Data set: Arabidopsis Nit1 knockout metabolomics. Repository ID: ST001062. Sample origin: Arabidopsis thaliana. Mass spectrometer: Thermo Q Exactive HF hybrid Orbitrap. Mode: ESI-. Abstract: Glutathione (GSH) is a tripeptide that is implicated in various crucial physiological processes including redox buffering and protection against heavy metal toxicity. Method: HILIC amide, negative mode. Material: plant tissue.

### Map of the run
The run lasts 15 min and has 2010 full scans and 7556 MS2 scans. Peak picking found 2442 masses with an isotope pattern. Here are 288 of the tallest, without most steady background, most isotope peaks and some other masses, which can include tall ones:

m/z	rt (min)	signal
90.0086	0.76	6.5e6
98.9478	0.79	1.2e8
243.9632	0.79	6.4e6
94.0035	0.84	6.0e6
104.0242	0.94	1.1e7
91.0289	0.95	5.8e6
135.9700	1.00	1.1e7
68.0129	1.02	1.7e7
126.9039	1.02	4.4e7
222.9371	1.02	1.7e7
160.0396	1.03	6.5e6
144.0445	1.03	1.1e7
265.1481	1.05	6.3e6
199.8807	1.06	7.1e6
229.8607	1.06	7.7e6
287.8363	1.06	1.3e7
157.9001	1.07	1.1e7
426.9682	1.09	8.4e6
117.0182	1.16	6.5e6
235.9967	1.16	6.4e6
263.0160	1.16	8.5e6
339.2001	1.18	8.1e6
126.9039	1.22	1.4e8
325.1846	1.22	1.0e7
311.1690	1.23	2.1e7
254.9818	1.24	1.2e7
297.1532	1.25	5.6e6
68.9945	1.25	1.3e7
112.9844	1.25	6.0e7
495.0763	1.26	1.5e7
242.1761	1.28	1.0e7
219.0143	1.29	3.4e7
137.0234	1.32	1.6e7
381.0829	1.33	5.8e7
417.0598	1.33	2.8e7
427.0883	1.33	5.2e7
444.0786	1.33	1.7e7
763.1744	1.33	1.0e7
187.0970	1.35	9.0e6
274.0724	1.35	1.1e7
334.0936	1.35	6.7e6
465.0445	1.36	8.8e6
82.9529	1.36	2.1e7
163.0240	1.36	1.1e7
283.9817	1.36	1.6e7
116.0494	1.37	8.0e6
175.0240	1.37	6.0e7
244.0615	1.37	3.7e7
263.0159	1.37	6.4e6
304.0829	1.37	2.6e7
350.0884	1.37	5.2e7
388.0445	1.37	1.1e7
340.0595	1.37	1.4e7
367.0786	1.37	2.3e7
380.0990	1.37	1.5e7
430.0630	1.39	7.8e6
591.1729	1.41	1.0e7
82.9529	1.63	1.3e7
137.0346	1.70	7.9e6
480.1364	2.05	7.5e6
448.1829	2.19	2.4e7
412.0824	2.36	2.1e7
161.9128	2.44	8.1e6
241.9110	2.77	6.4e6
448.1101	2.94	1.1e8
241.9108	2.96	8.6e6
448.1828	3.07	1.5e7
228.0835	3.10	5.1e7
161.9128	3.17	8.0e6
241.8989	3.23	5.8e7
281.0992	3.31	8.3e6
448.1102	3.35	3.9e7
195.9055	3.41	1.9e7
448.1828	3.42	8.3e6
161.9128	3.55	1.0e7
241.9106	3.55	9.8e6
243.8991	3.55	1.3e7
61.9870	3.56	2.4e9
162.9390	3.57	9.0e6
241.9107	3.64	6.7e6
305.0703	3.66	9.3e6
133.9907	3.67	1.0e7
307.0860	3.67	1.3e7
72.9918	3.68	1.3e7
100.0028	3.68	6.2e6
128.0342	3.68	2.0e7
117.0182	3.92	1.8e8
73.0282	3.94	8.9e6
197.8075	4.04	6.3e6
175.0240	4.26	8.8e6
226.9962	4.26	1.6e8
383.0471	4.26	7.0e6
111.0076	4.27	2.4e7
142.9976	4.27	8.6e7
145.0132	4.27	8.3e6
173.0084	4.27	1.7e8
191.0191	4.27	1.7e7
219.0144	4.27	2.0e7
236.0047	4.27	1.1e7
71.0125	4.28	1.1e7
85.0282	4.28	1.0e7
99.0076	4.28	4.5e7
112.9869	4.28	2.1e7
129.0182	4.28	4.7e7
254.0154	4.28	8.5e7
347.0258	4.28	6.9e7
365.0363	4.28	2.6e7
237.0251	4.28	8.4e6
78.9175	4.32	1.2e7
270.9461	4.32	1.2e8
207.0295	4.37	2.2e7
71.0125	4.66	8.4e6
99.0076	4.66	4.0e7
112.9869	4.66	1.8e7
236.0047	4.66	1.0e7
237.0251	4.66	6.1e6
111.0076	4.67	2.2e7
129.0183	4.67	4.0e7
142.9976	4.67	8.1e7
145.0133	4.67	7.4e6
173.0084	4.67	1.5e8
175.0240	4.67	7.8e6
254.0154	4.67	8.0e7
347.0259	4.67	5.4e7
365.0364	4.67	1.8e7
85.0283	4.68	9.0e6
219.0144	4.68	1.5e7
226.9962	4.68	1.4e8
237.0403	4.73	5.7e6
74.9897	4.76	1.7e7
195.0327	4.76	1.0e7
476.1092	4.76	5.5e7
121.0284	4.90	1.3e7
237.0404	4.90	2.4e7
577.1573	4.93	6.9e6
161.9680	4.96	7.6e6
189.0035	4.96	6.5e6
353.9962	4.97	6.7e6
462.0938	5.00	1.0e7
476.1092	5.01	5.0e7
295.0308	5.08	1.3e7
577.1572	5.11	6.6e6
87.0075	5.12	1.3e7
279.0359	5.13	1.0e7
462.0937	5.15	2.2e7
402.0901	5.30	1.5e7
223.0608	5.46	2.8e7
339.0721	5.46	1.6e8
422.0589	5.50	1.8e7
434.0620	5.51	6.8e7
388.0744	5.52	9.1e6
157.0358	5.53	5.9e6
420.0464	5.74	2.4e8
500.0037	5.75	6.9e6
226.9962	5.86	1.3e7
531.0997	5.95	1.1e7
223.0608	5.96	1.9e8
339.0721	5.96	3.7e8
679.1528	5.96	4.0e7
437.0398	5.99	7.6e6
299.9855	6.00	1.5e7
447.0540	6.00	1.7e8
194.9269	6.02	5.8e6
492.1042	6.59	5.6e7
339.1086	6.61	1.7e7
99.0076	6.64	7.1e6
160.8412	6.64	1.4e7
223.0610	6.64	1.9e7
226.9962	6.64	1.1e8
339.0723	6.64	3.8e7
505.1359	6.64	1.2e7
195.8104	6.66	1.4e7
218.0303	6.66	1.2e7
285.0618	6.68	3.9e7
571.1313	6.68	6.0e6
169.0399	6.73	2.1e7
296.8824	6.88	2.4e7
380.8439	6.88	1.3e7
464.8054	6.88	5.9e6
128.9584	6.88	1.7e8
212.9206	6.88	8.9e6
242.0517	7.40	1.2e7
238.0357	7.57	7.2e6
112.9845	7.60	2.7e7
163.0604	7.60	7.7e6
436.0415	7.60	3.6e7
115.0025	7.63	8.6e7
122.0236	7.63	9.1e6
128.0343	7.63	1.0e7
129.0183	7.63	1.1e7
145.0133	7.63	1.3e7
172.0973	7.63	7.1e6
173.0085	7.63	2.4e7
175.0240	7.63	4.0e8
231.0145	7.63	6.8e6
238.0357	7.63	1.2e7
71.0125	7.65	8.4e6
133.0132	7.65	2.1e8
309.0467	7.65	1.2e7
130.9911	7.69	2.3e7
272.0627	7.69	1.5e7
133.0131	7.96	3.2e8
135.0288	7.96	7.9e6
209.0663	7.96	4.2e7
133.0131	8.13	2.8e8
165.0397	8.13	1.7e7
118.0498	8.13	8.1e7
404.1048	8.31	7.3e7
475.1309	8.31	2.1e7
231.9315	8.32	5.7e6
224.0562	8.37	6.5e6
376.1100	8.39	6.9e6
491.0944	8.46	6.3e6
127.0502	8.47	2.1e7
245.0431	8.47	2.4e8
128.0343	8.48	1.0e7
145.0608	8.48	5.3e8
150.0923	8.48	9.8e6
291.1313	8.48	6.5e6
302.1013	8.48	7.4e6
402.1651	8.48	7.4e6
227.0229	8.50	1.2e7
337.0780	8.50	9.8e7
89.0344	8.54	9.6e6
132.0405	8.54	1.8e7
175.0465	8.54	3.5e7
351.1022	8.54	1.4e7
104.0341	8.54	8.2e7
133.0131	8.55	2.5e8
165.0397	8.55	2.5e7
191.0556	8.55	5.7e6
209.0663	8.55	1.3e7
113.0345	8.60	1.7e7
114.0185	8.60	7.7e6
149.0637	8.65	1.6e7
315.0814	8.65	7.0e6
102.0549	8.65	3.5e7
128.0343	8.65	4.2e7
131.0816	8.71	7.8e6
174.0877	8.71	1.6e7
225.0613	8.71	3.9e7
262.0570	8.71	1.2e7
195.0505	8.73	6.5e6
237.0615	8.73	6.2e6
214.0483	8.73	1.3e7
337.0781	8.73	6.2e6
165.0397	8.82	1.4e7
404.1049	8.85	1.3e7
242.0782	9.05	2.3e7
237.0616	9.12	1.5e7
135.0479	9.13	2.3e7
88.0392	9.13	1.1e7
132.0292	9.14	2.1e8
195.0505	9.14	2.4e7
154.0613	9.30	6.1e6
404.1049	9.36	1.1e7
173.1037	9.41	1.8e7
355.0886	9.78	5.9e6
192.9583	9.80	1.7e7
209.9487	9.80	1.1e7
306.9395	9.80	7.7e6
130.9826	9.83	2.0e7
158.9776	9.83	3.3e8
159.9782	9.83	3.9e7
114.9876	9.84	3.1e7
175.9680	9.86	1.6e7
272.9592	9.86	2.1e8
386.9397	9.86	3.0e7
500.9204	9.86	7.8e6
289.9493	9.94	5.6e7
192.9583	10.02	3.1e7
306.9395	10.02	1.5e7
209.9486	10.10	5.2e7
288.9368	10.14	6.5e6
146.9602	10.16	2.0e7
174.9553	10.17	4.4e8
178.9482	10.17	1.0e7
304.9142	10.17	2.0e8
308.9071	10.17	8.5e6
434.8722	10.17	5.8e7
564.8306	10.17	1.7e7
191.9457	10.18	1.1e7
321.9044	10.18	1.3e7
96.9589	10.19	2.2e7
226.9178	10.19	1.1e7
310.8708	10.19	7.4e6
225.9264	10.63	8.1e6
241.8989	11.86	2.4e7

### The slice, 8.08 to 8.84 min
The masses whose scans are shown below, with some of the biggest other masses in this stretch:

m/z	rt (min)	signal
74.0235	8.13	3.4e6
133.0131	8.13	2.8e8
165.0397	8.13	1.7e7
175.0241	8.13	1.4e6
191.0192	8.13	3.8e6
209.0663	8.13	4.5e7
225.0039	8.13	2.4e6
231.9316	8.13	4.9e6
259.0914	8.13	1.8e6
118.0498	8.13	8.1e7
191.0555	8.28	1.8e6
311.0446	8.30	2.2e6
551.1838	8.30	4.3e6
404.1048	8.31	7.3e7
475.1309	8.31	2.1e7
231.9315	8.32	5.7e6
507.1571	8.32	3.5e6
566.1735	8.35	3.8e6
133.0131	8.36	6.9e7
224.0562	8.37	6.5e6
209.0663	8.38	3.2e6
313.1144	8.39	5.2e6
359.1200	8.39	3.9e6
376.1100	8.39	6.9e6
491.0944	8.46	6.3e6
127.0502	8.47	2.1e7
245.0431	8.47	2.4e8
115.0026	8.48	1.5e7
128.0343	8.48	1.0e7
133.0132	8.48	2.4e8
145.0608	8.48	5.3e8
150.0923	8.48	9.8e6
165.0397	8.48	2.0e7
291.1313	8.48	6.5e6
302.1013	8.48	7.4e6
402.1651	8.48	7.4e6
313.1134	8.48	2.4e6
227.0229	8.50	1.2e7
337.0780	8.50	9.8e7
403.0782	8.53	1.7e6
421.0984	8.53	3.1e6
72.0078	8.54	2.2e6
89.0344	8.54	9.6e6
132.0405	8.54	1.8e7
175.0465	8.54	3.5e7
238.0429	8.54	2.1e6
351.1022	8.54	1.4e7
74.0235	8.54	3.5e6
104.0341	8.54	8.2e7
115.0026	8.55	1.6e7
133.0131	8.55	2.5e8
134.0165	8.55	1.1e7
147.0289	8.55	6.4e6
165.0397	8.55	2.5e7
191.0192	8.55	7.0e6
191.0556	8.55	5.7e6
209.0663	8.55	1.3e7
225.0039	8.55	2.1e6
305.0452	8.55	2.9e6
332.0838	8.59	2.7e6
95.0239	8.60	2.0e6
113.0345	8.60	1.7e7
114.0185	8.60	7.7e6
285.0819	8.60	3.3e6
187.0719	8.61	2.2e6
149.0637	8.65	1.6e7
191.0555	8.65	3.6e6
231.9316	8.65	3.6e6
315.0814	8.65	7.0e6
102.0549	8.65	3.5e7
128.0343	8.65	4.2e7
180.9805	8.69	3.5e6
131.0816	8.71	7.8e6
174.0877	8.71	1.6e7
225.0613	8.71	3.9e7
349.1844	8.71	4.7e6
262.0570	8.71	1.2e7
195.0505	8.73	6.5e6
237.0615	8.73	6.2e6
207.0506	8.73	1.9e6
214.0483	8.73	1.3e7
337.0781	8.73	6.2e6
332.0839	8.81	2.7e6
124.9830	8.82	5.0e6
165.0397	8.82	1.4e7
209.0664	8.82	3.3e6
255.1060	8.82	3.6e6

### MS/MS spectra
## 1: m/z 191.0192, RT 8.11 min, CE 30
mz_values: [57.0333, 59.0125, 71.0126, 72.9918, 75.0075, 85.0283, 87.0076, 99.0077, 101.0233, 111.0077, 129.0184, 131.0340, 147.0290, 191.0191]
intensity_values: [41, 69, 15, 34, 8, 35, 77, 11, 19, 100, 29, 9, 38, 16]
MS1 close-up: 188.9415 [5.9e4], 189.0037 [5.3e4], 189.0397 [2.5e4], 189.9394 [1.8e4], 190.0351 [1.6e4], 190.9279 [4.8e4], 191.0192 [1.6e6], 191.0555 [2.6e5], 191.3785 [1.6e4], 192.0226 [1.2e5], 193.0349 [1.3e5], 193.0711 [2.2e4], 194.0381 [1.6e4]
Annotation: Ion C6H7O7-, likely [M-H]- of C6H8O7; structure open.
Possible structures for C6H8O7 [M-H]- (probability): Citric acid, O=C(O)CC(O)(CC(=O)O)C(=O)O 0.44; Isocitric acid, O=C(O)CC(C(=O)O)C(O)C(=O)O 0.08; 2,3,4,5-tetrahydroxy-6-oxohex-2-enoic acid, O=CC(O)C(O)C(O)=C(O)C(=O)O 0.07; something else 0.41
Annotated peaks: 57.0333 C3H5O-; 59.0125 C2H3O2-; 71.0126 C3H3O2-; 72.9918 C2HO3-; 75.0075 C2H3O3-; 85.0283 C4H5O2-; 87.0076 C3H3O3-; 99.0077 C4H3O3- (C2H4O4 lost); 101.0233 C4H5O3- (C2H2O4 lost); 111.0077 C5H3O3- (CH4O4 lost); 129.0184 C5H5O4- (CH2O3 lost); 147.0290 C5H7O5- (CO2 lost); 191.0191 C6H7O7- precursor

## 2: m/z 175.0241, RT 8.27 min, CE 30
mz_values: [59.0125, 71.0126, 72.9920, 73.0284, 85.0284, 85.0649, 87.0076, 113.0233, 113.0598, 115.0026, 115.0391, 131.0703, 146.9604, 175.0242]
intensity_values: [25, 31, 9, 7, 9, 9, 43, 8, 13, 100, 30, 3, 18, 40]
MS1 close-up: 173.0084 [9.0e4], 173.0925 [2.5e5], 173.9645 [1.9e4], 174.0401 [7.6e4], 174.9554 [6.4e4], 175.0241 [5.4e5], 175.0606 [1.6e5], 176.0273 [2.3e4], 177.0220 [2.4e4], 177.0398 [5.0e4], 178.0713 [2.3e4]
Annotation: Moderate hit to Ascorbic acid, O=C1OC(C(O)CO)C(O)=C1O; C6H8O6 as [M-H]-. The formula is firmer than the structure. The isomer OCC(O)c1oc(O)c(O)c1O fits about as well. Belongs to Organoheterocyclic compounds / Dihydrofurans.
Annotated peaks: 59.0125 C2H3O2-; 71.0126 C3H3O2-; 72.9920 C2HO3-; 73.0284 C3H5O2-; 85.0284 C4H5O2- (C2H2O4 lost); 87.0076 C3H3O3- (C3H4O3 lost); 113.0233 C5H5O3- (CH2O3 lost); 115.0026 C4H3O4- (C2H4O2 lost); 175.0242 C6H7O6- precursor

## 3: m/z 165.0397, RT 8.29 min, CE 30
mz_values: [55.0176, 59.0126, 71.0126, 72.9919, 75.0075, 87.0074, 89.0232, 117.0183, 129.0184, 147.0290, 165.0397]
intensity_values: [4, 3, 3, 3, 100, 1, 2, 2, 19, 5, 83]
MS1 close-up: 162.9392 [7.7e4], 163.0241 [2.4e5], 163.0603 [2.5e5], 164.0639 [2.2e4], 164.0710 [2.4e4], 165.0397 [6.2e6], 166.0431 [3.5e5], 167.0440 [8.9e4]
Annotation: Composition C5H9O6-; not identified further. Class: Organooxygen compounds.
Annotated peaks: 75.0075 C2H3O3- (C3H6O3 lost); 129.0184 C5H5O4- (2 H2O lost); 147.0290 C5H7O5- (H2O lost); 165.0397 C5H9O6- precursor

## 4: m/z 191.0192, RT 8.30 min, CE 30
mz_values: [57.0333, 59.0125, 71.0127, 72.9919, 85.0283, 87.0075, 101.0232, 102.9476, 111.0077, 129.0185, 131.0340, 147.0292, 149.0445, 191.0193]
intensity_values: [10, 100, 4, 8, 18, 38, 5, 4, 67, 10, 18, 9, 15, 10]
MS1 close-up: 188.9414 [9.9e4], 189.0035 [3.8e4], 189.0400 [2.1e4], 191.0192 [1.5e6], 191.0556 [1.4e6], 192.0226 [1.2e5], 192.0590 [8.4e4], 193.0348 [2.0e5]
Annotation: Composition C6H7O7-; not identified further.
Annotated peaks: 57.0333 C3H5O-; 59.0125 C2H3O2-; 71.0127 C3H3O2-; 72.9919 C2HO3-; 85.0283 C4H5O2-; 87.0075 C3H3O3-; 101.0232 C4H5O3- (C2H2O4 lost); 111.0077 C5H3O3- (CH4O4 lost); 129.0185 C5H5O4- (CH2O3 lost); 147.0292 C5H7O5- (CO2 lost); 191.0193 C6H7O7- precursor

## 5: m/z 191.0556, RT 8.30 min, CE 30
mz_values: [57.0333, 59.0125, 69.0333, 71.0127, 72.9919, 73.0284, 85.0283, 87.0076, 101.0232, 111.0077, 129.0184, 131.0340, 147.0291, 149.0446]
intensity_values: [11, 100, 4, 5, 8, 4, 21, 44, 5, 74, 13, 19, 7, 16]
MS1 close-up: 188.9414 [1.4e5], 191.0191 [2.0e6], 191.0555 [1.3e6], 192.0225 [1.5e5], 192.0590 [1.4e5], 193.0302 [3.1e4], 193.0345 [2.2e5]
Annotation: Composition C7H11O6-; not identified further.
Annotated peaks: 57.0333 C3H5O-; 59.0125 C2H3O2-; 69.0333 C4H5O-; 71.0127 C3H3O2-; 72.9919 C2HO3-; 85.0283 C4H5O2-; 87.0076 C3H3O3-; 101.0232 C4H5O3- (C3H6O3 lost); 111.0077 C5H3O3-; 129.0184 C5H5O4- (C2H6O2 lost); 131.0340 C5H7O4- (C2H4O2 lost); 147.0291 C5H7O5- (C2H4O lost); 149.0446 C5H9O5- (C2H2O lost)

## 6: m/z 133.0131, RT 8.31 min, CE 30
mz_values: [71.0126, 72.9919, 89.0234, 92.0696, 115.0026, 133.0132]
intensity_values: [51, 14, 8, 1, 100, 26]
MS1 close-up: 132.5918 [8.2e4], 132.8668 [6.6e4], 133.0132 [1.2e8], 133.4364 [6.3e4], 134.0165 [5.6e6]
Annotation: Composition C4H5O5-; not identified further.
Annotated peaks: 71.0126 C3H3O2- (CH2O3 lost); 72.9919 C2HO3- (C2H4O2 lost); 89.0234 C3H5O3- (CO2 lost); 115.0026 C4H3O4- (H2O lost); 133.0132 C4H5O5- precursor

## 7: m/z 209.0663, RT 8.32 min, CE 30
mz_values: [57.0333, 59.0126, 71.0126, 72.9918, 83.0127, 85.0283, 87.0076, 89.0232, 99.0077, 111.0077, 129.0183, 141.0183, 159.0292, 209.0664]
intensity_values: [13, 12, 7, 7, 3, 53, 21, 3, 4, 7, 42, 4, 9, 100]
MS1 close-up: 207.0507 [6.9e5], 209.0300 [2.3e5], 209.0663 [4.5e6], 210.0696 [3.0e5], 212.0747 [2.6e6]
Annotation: Ion C7H13O7-, likely [M-H]- of C7H14O7; structure open.
Possible structures for C7H14O7 [M-H]- (probability): 2,4,5,6-tetrahydroxy-3-methoxyhexanoic acid, COC(C(O)C(=O)O)C(O)C(O)CO (in silico) 0.12; COC(CO)C(O)C(O)C(O)C(=O)O (in silico) 0.03; something else 0.85
Annotated peaks: 57.0333 C3H5O-; 59.0126 C2H3O2-; 71.0126 C3H3O2-; 72.9918 C2HO3-; 83.0127 C4H3O2-; 85.0283 C4H5O2-; 87.0076 C3H3O3-; 89.0232 C3H5O3-; 99.0077 C4H3O3-; 111.0077 C5H3O3-; 129.0183 C5H5O4-; 141.0183 C6H5O4-; 159.0292 C6H7O5-; 209.0664 C7H13O7- precursor

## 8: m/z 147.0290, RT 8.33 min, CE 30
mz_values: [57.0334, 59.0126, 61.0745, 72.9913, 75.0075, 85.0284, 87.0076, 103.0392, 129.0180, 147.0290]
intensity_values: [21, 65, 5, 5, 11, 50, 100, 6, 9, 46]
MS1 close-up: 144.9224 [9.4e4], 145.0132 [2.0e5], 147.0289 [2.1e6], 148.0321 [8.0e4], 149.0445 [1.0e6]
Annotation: Composition C5H7O5-; not identified further.
Annotated peaks: 57.0334 C3H5O- (C2H2O4 lost); 59.0126 C2H3O2- (C3H4O3 lost); 72.9913 C2HO3- (C3H6O2 lost); 75.0075 C2H3O3- (C3H4O2 lost); 85.0284 C4H5O2- (CH2O3 lost); 87.0076 C3H3O3- (C2H4O2 lost); 103.0392 C4H7O3- (CO2 lost); 129.0180 C5H5O4- (H2O lost); 147.0290 C5H7O5- precursor

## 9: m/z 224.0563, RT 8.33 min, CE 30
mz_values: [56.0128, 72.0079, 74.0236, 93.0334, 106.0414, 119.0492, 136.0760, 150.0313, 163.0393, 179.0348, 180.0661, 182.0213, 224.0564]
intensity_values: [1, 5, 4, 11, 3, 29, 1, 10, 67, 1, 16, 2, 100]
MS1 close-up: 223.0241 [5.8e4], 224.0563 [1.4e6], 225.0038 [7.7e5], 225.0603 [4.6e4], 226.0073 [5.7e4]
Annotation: Composition C10H10NO5-; not identified further. Class: Carboxylic acids and derivatives.
Annotated peaks: 72.0079 C2H2NO2-; 74.0236 C2H4NO2-; 93.0334 C6H5O-; 119.0492 C8H7O-; 163.0393 C9H7O3- (CH3NO2 lost); 180.0661 C9H10NO3- (CO2 lost); 224.0564 C10H10NO5- precursor

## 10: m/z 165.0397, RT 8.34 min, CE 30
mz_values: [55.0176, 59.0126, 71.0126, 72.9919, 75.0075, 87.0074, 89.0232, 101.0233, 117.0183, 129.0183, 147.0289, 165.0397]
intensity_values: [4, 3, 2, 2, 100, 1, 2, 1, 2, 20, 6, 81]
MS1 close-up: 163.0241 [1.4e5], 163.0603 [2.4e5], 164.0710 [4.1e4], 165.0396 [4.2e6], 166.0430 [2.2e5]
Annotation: Composition C5H9O6-; not identified further. Class: Organooxygen compounds.
Annotated peaks: 55.0176 C3H3O-; 75.0075 C2H3O3- (C3H6O3 lost); 129.0183 C5H5O4- (2 H2O lost); 147.0289 C5H7O5- (H2O lost); 165.0397 C5H9O6- precursor

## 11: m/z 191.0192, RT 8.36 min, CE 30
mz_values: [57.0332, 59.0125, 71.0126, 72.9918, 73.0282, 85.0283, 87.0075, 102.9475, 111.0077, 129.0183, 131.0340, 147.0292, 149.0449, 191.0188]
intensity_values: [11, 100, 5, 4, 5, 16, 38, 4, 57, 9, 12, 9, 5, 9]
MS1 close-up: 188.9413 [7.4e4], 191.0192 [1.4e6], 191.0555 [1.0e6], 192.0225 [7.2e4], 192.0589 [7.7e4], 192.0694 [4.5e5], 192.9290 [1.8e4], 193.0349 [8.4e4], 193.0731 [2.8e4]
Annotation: Composition C6H7O7-; not identified further.
Annotated peaks: 57.0332 C3H5O-; 59.0125 C2H3O2-; 71.0126 C3H3O2-; 72.9918 C2HO3-; 73.0282 C3H5O2-; 85.0283 C4H5O2-; 87.0075 C3H3O3-; 111.0077 C5H3O3- (CH4O4 lost); 129.0183 C5H5O4- (CH2O3 lost); 147.0292 C5H7O5- (CO2 lost); 191.0188 C6H7O7- precursor

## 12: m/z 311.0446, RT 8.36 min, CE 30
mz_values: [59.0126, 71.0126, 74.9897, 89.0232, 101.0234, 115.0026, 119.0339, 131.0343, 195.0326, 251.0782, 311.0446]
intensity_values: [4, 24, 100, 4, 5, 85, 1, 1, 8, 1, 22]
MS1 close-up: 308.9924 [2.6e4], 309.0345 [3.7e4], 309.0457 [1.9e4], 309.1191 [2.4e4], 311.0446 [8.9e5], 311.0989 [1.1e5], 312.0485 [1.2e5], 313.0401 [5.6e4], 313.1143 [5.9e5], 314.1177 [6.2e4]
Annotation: Ion C10H15O9S-, likely [M-H]- of C10H16O9S; structure open.
Possible structures for C10H16O9S [M-H]- (probability): O=C(O)CC(SC1OC(CO)C(O)C(O)C1O)C(=O)O (in silico) 0.22; something else 0.78
Annotated peaks: 71.0126 C3H3O2-; 74.9897 C2H3OS-; 101.0234 C4H5O3-; 115.0026 C4H3O4-; 195.0326 C6H11O5S-; 311.0446 C10H15O9S- precursor

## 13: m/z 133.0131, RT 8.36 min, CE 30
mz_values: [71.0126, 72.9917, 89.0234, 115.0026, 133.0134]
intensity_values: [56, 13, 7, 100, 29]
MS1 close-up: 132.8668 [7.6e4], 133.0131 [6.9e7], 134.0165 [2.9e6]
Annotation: Composition C4H5O5-; not identified further.
Annotated peaks: 71.0126 C3H3O2- (CH2O3 lost); 72.9917 C2HO3- (C2H4O2 lost); 89.0234 C3H5O3- (CO2 lost); 115.0026 C4H3O4- (H2O lost); 133.0134 C4H5O5- precursor

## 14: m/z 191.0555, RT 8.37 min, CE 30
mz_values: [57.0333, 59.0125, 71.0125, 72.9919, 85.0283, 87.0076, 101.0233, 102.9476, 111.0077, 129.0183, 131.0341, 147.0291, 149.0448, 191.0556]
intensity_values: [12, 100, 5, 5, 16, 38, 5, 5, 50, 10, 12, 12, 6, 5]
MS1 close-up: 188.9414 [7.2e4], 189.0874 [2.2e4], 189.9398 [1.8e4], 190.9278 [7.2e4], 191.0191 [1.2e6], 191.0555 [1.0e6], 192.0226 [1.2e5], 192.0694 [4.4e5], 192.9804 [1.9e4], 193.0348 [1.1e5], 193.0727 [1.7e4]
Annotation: Composition C7H11O6-; not identified further.
Annotated peaks: 57.0333 C3H5O-; 59.0125 C2H3O2-; 71.0125 C3H3O2-; 72.9919 C2HO3-; 85.0283 C4H5O2-; 87.0076 C3H3O3-; 101.0233 C4H5O3- (C3H6O3 lost); 111.0077 C5H3O3-; 129.0183 C5H5O4- (C2H6O2 lost); 131.0341 C5H7O4- (C2H4O2 lost); 147.0291 C5H7O5- (C2H4O lost); 149.0448 C5H9O5- (C2H2O lost); 191.0556 C7H11O6- precursor

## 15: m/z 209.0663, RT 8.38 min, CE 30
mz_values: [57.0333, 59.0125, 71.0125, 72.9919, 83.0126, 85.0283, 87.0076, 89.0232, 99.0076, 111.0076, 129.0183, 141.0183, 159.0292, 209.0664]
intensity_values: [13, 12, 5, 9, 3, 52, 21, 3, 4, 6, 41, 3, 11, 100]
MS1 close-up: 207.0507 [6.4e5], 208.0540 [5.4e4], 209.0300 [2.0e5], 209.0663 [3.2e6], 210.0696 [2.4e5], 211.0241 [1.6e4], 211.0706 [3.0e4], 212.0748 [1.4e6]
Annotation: Ion C7H13O7-, likely [M-H]- of C7H14O7; structure open.
Possible structures for C7H14O7 [M-H]- (probability): 2,4,5,6-tetrahydroxy-3-methoxyhexanoic acid, COC(C(O)C(=O)O)C(O)C(O)CO (in silico) 0.12; COC(CO)C(O)C(O)C(O)C(=O)O (in silico) 0.03; something else 0.85
Annotated peaks: 57.0333 C3H5O-; 59.0125 C2H3O2-; 71.0125 C3H3O2-; 72.9919 C2HO3-; 83.0126 C4H3O2-; 85.0283 C4H5O2-; 87.0076 C3H3O3-; 89.0232 C3H5O3-; 99.0076 C4H3O3-; 111.0076 C5H3O3-; 129.0183 C5H5O4-; 141.0183 C6H5O4-; 159.0292 C6H7O5-; 209.0664 C7H13O7- precursor

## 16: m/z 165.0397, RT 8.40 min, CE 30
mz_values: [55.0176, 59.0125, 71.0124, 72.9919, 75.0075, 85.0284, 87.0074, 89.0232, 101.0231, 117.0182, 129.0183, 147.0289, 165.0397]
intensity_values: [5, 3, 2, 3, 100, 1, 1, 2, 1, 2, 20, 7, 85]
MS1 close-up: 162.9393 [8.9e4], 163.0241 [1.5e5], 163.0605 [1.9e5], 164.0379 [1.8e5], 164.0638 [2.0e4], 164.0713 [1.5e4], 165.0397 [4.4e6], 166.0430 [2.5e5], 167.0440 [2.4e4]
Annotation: Composition C5H9O6-; not identified further. Class: Organooxygen compounds.
Annotated peaks: 55.0176 C3H3O-; 75.0075 C2H3O3- (C3H6O3 lost); 129.0183 C5H5O4- (2 H2O lost); 147.0289 C5H7O5- (H2O lost); 165.0397 C5H9O6- precursor

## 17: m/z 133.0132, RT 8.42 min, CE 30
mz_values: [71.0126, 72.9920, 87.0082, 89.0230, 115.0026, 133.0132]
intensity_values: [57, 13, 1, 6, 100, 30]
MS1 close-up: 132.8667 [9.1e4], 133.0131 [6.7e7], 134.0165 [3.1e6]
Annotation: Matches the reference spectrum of Malic acid. Formula C4H6O5, ion [M-H]-, structure O=C(O)CC(O)C(=O)O. Class: Organic acids and derivatives / Hydroxy acids and derivatives.
Annotated peaks: 71.0126 C3H3O2- (CH2O3 lost); 72.9920 C2HO3- (C2H4O2 lost); 87.0082 C3H3O3- (CH2O2 lost); 89.0230 C3H5O3- (CO2 lost); 115.0026 C4H3O4- (H2O lost); 133.0132 C4H5O5- precursor

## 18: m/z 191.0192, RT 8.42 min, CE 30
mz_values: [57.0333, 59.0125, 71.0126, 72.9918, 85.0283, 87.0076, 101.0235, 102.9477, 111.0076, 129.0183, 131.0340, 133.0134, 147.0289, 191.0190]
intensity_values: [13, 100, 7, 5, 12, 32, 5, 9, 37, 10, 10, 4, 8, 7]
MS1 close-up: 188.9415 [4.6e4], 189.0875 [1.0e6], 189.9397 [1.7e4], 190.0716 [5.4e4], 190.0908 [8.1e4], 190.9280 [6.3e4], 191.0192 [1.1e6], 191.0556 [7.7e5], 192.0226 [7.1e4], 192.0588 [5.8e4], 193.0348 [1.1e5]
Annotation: Composition C6H7O7-; not identified further.
Annotated peaks: 57.0333 C3H5O-; 59.0125 C2H3O2-; 71.0126 C3H3O2-; 72.9918 C2HO3-; 85.0283 C4H5O2-; 87.0076 C3H3O3-; 101.0235 C4H5O3- (C2H2O4 lost); 111.0076 C5H3O3- (CH4O4 lost); 129.0183 C5H5O4- (CH2O3 lost); 133.0134 C4H5O5- (C2H2O2 lost); 147.0289 C5H7O5- (CO2 lost); 191.0190 C6H7O7- precursor

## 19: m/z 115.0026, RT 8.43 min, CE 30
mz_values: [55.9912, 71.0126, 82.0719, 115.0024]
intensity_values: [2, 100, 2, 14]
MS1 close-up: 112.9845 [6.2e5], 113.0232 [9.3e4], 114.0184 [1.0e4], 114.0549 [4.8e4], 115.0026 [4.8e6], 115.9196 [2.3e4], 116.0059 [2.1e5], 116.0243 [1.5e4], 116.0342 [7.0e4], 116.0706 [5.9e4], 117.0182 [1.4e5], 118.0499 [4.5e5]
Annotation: Composition C4H3O4-; not identified further. Possibly formed in the source.
Annotated peaks: 71.0126 C3H3O2- (CO2 lost); 115.0024 C4H3O4- precursor

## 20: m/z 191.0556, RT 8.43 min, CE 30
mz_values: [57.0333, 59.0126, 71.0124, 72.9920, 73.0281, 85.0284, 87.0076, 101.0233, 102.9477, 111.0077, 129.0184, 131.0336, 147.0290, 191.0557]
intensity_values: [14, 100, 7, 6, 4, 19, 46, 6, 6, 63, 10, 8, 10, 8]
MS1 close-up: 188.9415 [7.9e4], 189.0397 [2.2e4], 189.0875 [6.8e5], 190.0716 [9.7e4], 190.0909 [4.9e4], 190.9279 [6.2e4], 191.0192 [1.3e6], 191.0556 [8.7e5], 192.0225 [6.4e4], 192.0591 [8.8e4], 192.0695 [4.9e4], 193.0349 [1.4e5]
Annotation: Ion C7H11O6-, likely [M-H]- of C7H12O6; structure open.
Annotated peaks: 57.0333 C3H5O-; 59.0126 C2H3O2-; 71.0124 C3H3O2-; 72.9920 C2HO3-; 73.0281 C3H5O2-; 85.0284 C4H5O2-; 87.0076 C3H3O3-; 101.0233 C4H5O3- (C3H6O3 lost); 111.0077 C5H3O3-; 129.0184 C5H5O4- (C2H6O2 lost); 131.0336 C5H7O4- (C2H4O2 lost); 147.0290 C5H7O5- (C2H4O lost); 191.0557 C7H11O6- precursor

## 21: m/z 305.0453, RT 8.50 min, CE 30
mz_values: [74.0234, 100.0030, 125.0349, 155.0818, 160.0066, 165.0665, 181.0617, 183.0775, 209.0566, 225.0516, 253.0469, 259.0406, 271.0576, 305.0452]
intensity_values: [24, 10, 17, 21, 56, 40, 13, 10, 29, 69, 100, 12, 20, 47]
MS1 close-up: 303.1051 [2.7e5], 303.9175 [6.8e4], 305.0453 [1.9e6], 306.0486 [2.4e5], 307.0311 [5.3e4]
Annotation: Ion formula probably C10H13N2O7S-.

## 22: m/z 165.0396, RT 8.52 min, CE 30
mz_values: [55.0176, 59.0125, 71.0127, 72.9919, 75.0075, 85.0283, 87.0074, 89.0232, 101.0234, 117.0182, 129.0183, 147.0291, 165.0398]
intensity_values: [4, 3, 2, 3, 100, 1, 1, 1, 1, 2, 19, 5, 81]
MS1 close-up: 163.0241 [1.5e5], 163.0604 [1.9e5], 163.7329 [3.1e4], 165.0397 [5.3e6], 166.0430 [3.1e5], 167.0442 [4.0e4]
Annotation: Likely Xylonic acid, O=C(O)C(O)C(O)C(O)CO (C5H10O6, [M-H]-). Class: Organooxygen compounds.
Possible structures for C5H10O6 [M-H]- (probability): Xylonic acid, O=C(O)C(O)C(O)C(O)CO 0.78; something else 0.22
Annotated peaks: 55.0176 C3H3O-; 75.0075 C2H3O3- (C3H6O3 lost); 129.0183 C5H5O4- (2 H2O lost); 147.0291 C5H7O5- (H2O lost); 165.0398 C5H9O6- precursor

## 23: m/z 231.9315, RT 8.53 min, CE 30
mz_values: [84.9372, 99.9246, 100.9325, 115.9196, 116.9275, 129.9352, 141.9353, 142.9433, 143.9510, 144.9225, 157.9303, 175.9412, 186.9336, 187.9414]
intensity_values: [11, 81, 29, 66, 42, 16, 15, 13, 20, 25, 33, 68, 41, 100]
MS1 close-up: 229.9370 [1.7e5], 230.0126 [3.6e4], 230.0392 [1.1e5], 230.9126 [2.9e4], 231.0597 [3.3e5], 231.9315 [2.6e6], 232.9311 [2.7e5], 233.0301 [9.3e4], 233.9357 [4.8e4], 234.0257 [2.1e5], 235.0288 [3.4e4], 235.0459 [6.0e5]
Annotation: Likely inorganic or metal-containing ion.

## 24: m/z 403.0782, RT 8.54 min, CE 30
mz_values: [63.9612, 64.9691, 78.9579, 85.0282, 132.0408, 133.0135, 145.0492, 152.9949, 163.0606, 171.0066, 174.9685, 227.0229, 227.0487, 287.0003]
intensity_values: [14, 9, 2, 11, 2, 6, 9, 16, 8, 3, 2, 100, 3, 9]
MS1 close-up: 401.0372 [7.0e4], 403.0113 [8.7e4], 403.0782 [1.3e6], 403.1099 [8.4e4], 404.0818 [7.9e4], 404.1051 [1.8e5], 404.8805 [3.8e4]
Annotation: Ranked ion formulas (unconfirmed): C15H19N2O9S-, score 0.09.

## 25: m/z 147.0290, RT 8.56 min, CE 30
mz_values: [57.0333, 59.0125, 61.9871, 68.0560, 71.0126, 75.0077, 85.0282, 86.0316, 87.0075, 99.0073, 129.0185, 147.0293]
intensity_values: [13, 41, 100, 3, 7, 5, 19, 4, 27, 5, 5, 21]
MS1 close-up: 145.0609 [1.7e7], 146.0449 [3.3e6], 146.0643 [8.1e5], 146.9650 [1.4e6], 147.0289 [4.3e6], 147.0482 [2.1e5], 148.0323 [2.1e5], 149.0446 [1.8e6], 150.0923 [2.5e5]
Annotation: Composition C5H7O5-; not identified further.

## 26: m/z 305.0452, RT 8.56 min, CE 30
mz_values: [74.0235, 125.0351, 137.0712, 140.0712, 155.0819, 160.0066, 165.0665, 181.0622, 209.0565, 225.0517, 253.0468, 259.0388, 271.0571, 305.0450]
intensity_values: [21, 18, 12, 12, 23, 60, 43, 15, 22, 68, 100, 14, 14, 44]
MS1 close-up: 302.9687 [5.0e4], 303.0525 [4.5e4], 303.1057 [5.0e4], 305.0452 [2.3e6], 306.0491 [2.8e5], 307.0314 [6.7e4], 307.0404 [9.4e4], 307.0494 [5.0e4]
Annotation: Ion formula probably C10H13N2O7S-.
Annotated peaks: 74.0235 C2H4NO2-; 125.0351 C5H5N2O2-; 137.0712 C7H9N2O-; 140.0712 C7H10NO2-; 155.0819 C7H11N2O2-; 160.0066 C5H6NO3S-; 165.0665 C8H9N2O2-; 259.0388 C9H11N2O5S- (CH2O2 lost); 271.0571 C10H11N2O7- (H2S lost); 305.0450 C10H13N2O7S- precursor

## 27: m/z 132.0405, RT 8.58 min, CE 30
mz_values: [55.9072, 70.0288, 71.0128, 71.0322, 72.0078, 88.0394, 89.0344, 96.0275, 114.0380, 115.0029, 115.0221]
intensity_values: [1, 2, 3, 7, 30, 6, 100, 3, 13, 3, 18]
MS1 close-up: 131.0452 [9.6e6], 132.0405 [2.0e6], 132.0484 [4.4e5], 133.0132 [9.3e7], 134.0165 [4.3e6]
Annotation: Neutral losses: HNCO to 89.0344.

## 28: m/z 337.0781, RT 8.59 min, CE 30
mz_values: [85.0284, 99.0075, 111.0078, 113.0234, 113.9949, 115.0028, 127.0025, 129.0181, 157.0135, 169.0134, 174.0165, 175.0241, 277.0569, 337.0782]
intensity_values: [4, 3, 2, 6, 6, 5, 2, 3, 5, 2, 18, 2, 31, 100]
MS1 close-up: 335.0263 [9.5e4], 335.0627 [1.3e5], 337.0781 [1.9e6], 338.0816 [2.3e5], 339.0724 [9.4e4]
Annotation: Composition C12H17O11-; not identified further. Class: Fatty Acyls.
Annotated peaks: 85.0284 C4H5O2-; 99.0075 C4H3O3-; 111.0078 C5H3O3-; 113.0234 C5H5O3-; 115.0028 C4H3O4-; 127.0025 C5H3O4-; 129.0181 C5H5O4-; 157.0135 C6H5O5-; 169.0134 C7H5O5-; 175.0241 C6H7O6-; 337.0782 C12H17O11- precursor

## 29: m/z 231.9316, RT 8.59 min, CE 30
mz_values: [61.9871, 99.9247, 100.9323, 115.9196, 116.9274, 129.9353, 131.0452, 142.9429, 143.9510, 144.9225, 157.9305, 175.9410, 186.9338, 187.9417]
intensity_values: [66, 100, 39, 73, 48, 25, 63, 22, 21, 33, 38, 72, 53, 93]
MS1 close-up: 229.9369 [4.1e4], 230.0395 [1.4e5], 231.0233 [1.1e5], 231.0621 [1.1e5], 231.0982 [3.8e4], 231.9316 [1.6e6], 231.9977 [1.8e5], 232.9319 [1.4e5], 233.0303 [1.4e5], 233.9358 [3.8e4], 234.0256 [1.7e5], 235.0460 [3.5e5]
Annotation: Likely inorganic or metal-containing ion.

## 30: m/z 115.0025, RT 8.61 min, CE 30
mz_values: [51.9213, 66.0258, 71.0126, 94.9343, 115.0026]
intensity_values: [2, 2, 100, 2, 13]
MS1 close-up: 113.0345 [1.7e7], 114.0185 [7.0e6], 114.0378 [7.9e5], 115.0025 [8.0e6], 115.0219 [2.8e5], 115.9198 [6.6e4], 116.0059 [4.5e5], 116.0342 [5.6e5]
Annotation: Ion formula probably C4H3O4-.
Possible structures for C4H4O4 [M-H]- (probability): Fumaric acid, O=C(O)C=CC(=O)O 0.38; something else 0.62
Annotated peaks: 71.0126 C3H3O2- (CO2 lost); 115.0026 C4H3O4- precursor

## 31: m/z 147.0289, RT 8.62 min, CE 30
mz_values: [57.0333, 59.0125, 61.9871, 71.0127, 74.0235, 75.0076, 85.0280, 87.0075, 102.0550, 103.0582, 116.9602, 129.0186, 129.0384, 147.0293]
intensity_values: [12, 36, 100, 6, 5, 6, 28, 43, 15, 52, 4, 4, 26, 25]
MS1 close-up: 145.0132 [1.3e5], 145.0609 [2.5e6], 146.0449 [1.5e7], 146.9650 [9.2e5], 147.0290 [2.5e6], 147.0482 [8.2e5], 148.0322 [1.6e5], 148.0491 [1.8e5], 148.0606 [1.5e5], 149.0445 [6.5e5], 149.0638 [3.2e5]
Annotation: Composition C5H7O5-; not identified further. Some main peaks are unassigned, so the spectrum may be mixed.

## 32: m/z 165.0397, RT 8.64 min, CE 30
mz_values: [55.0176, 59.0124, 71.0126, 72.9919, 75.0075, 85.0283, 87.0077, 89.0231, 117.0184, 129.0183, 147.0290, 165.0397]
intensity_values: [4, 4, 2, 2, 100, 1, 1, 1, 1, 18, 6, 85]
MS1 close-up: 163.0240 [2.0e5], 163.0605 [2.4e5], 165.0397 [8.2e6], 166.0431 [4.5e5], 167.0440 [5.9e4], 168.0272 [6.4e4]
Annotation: Likely Xylonic acid, O=C(O)C(O)C(O)C(O)CO (C5H10O6, [M-H]-). Class: Organooxygen compounds.
Possible structures for C5H10O6 [M-H]- (probability): Xylonic acid, O=C(O)C(O)C(O)C(O)CO 0.77; something else 0.23
Annotated peaks: 55.0176 C3H3O-; 59.0124 C2H3O2- acetate or sugar cross-ring ion; 75.0075 C2H3O3- (C3H6O3 lost); 129.0183 C5H5O4- (2 H2O lost); 147.0290 C5H7O5- (H2O lost); 165.0397 C5H9O6- precursor

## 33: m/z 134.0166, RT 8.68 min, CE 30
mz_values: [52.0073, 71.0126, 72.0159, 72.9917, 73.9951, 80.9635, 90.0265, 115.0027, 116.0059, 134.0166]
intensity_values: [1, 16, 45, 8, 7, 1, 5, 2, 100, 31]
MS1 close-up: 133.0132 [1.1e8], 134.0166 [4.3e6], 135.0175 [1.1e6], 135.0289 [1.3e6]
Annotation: Composition C4H5O5-; not identified further. What was isolated is the M+1 isotope of that ion.

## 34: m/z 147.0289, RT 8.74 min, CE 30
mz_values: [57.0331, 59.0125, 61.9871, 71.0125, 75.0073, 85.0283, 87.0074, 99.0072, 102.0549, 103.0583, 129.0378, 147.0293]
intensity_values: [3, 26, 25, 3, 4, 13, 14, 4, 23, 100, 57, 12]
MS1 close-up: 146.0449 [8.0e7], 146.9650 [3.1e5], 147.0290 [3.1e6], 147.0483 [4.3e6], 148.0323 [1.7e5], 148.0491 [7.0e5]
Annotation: Composition C5H7O5-; not identified further. Some main peaks are unassigned, so the spectrum may be mixed. The spectrum may be mixed.

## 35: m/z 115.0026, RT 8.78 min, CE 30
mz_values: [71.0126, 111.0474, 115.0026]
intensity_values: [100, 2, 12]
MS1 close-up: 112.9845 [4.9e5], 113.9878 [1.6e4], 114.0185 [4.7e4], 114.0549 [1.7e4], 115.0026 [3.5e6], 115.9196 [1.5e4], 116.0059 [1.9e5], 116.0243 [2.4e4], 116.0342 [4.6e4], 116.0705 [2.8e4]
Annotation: Ion C4H3O4-, likely [M-H]- of C4H4O4; structure open. A better scan would help confirm this.
Possible structures for C4H4O4 [M-H]- (probability): Fumaric acid, O=C(O)C=CC(=O)O 0.29; 3-hydroxy-4-oxobut-2-enoic acid, O=CC(O)=CC(=O)O 0.03; something else 0.68
Annotated peaks: 71.0126 C3H3O2- (CO2 lost); 115.0026 C4H3O4- precursor

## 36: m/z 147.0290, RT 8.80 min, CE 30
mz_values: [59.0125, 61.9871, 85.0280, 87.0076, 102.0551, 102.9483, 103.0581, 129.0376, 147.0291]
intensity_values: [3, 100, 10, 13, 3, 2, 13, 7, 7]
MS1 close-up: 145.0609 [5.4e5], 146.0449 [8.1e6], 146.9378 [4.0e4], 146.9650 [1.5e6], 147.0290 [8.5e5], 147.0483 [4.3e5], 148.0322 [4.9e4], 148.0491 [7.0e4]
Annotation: Composition C5H7O5-; not identified further. A better scan would help confirm this. Some main peaks are unassigned, so the spectrum may be mixed. The spectrum may be mixed.

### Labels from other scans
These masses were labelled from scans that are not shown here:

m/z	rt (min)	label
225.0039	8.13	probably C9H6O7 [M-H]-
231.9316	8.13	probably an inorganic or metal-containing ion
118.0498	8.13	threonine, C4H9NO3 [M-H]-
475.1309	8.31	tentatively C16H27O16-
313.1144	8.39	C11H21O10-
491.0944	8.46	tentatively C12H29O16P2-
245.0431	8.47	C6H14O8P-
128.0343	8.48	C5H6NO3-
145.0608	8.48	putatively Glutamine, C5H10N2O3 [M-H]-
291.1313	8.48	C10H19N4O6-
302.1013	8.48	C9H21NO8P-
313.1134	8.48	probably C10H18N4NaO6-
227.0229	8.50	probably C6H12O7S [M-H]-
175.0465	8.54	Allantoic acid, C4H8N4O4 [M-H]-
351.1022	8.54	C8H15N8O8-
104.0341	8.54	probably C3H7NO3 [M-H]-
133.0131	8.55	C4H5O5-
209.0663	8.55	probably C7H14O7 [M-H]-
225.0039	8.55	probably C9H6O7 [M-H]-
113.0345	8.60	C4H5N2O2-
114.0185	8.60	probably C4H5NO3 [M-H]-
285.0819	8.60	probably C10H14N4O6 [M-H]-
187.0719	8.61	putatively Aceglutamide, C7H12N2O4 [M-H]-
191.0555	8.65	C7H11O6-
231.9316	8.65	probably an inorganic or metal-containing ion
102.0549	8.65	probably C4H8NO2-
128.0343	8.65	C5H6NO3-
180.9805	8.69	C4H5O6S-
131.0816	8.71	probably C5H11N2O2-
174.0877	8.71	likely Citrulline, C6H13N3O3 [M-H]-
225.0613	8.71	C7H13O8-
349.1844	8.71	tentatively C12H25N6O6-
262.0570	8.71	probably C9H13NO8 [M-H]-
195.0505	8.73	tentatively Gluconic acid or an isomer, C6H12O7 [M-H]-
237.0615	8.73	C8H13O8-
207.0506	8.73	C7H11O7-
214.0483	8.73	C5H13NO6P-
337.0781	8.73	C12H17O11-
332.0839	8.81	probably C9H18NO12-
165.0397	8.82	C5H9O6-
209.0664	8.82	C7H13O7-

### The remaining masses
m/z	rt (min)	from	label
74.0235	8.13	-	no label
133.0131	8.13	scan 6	C4H5O5-
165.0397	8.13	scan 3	C5H9O6-
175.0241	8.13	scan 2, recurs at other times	tentatively Ascorbic acid or an isomer, C6H8O6 [M-H]- (perhaps background, or a peak's tail)
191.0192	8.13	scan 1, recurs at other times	probably C6H8O7 [M-H]- (perhaps background, or a peak's tail)
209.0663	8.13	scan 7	probably C7H14O7 [M-H]-
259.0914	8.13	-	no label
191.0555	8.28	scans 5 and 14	C7H11O6-
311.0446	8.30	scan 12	probably C10H16O9S [M-H]-
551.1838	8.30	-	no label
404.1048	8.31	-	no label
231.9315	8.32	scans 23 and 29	probably an inorganic or metal-containing ion
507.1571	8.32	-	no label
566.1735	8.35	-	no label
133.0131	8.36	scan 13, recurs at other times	C4H5O5- (perhaps background, or a peak's tail)
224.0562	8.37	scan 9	C10H10NO5-
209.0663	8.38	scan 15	probably C7H14O7 [M-H]-
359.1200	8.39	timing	probably [M+HCOO]- of the molecule that gives 313.1144 (C11H22O10)
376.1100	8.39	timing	probably [M+NO3]- of the molecule that gives 313.1144 (C11H22O10)
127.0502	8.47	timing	probably [M-H-H2O]- of the molecule that gives 145.0608 (putatively Glutamine)
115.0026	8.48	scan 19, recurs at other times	C4H3O4- (perhaps background, or a peak's tail)
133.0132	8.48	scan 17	putatively Malic acid, C4H6O5 [M-H]-
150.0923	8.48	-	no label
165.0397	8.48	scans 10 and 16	C5H9O6-
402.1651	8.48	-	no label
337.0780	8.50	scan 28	C12H17O11-
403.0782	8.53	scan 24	no label
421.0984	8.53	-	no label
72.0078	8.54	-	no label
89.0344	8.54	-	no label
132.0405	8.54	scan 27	no label
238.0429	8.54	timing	probably [M+NO3]- of the molecule that gives 175.0465 (Allantoic acid)
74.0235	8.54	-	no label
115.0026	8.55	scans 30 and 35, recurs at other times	probably C4H4O4 [M-H]- (perhaps background, or a peak's tail)
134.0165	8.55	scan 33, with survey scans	probably an isotope peak of 133.0131
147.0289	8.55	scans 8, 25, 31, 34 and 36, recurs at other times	C5H7O5- (perhaps background, or a peak's tail)
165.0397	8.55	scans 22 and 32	likely Xylonic acid, C5H10O6 [M-H]-
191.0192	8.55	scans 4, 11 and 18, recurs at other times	C6H7O7- (perhaps background, or a peak's tail)
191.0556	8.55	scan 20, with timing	probably [M-H-H2O]- of the molecule that gives 209.0663 (C7H14O7)
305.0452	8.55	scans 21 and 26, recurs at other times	tentatively C10H13N2O7S- (perhaps background, or a peak's tail)
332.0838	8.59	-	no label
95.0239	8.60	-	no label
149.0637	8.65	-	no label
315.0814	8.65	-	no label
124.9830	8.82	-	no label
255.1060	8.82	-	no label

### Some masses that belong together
- At 8.39 min, 3 masses probably come from one molecule, C11H22O10: 313.1144 [M-H]-, 359.1200 [M+HCOO]- and 376.1100 [M+NO3]-.
- At 8.48 min, 2 masses probably come from one molecule, putatively Glutamine (C5H10N2O3): 145.0608 [M-H]- and 127.0502 [M-H-H2O]-.
- At 8.54 min, 2 masses probably come from one molecule, Allantoic acid (C4H8N4O4): 175.0465 [M-H]- and 238.0429 [M+NO3]-.
- At 8.55 min, 2 masses probably come from one molecule, C7H14O7: 209.0663 [M-H]- and 191.0556 [M-H-H2O]-.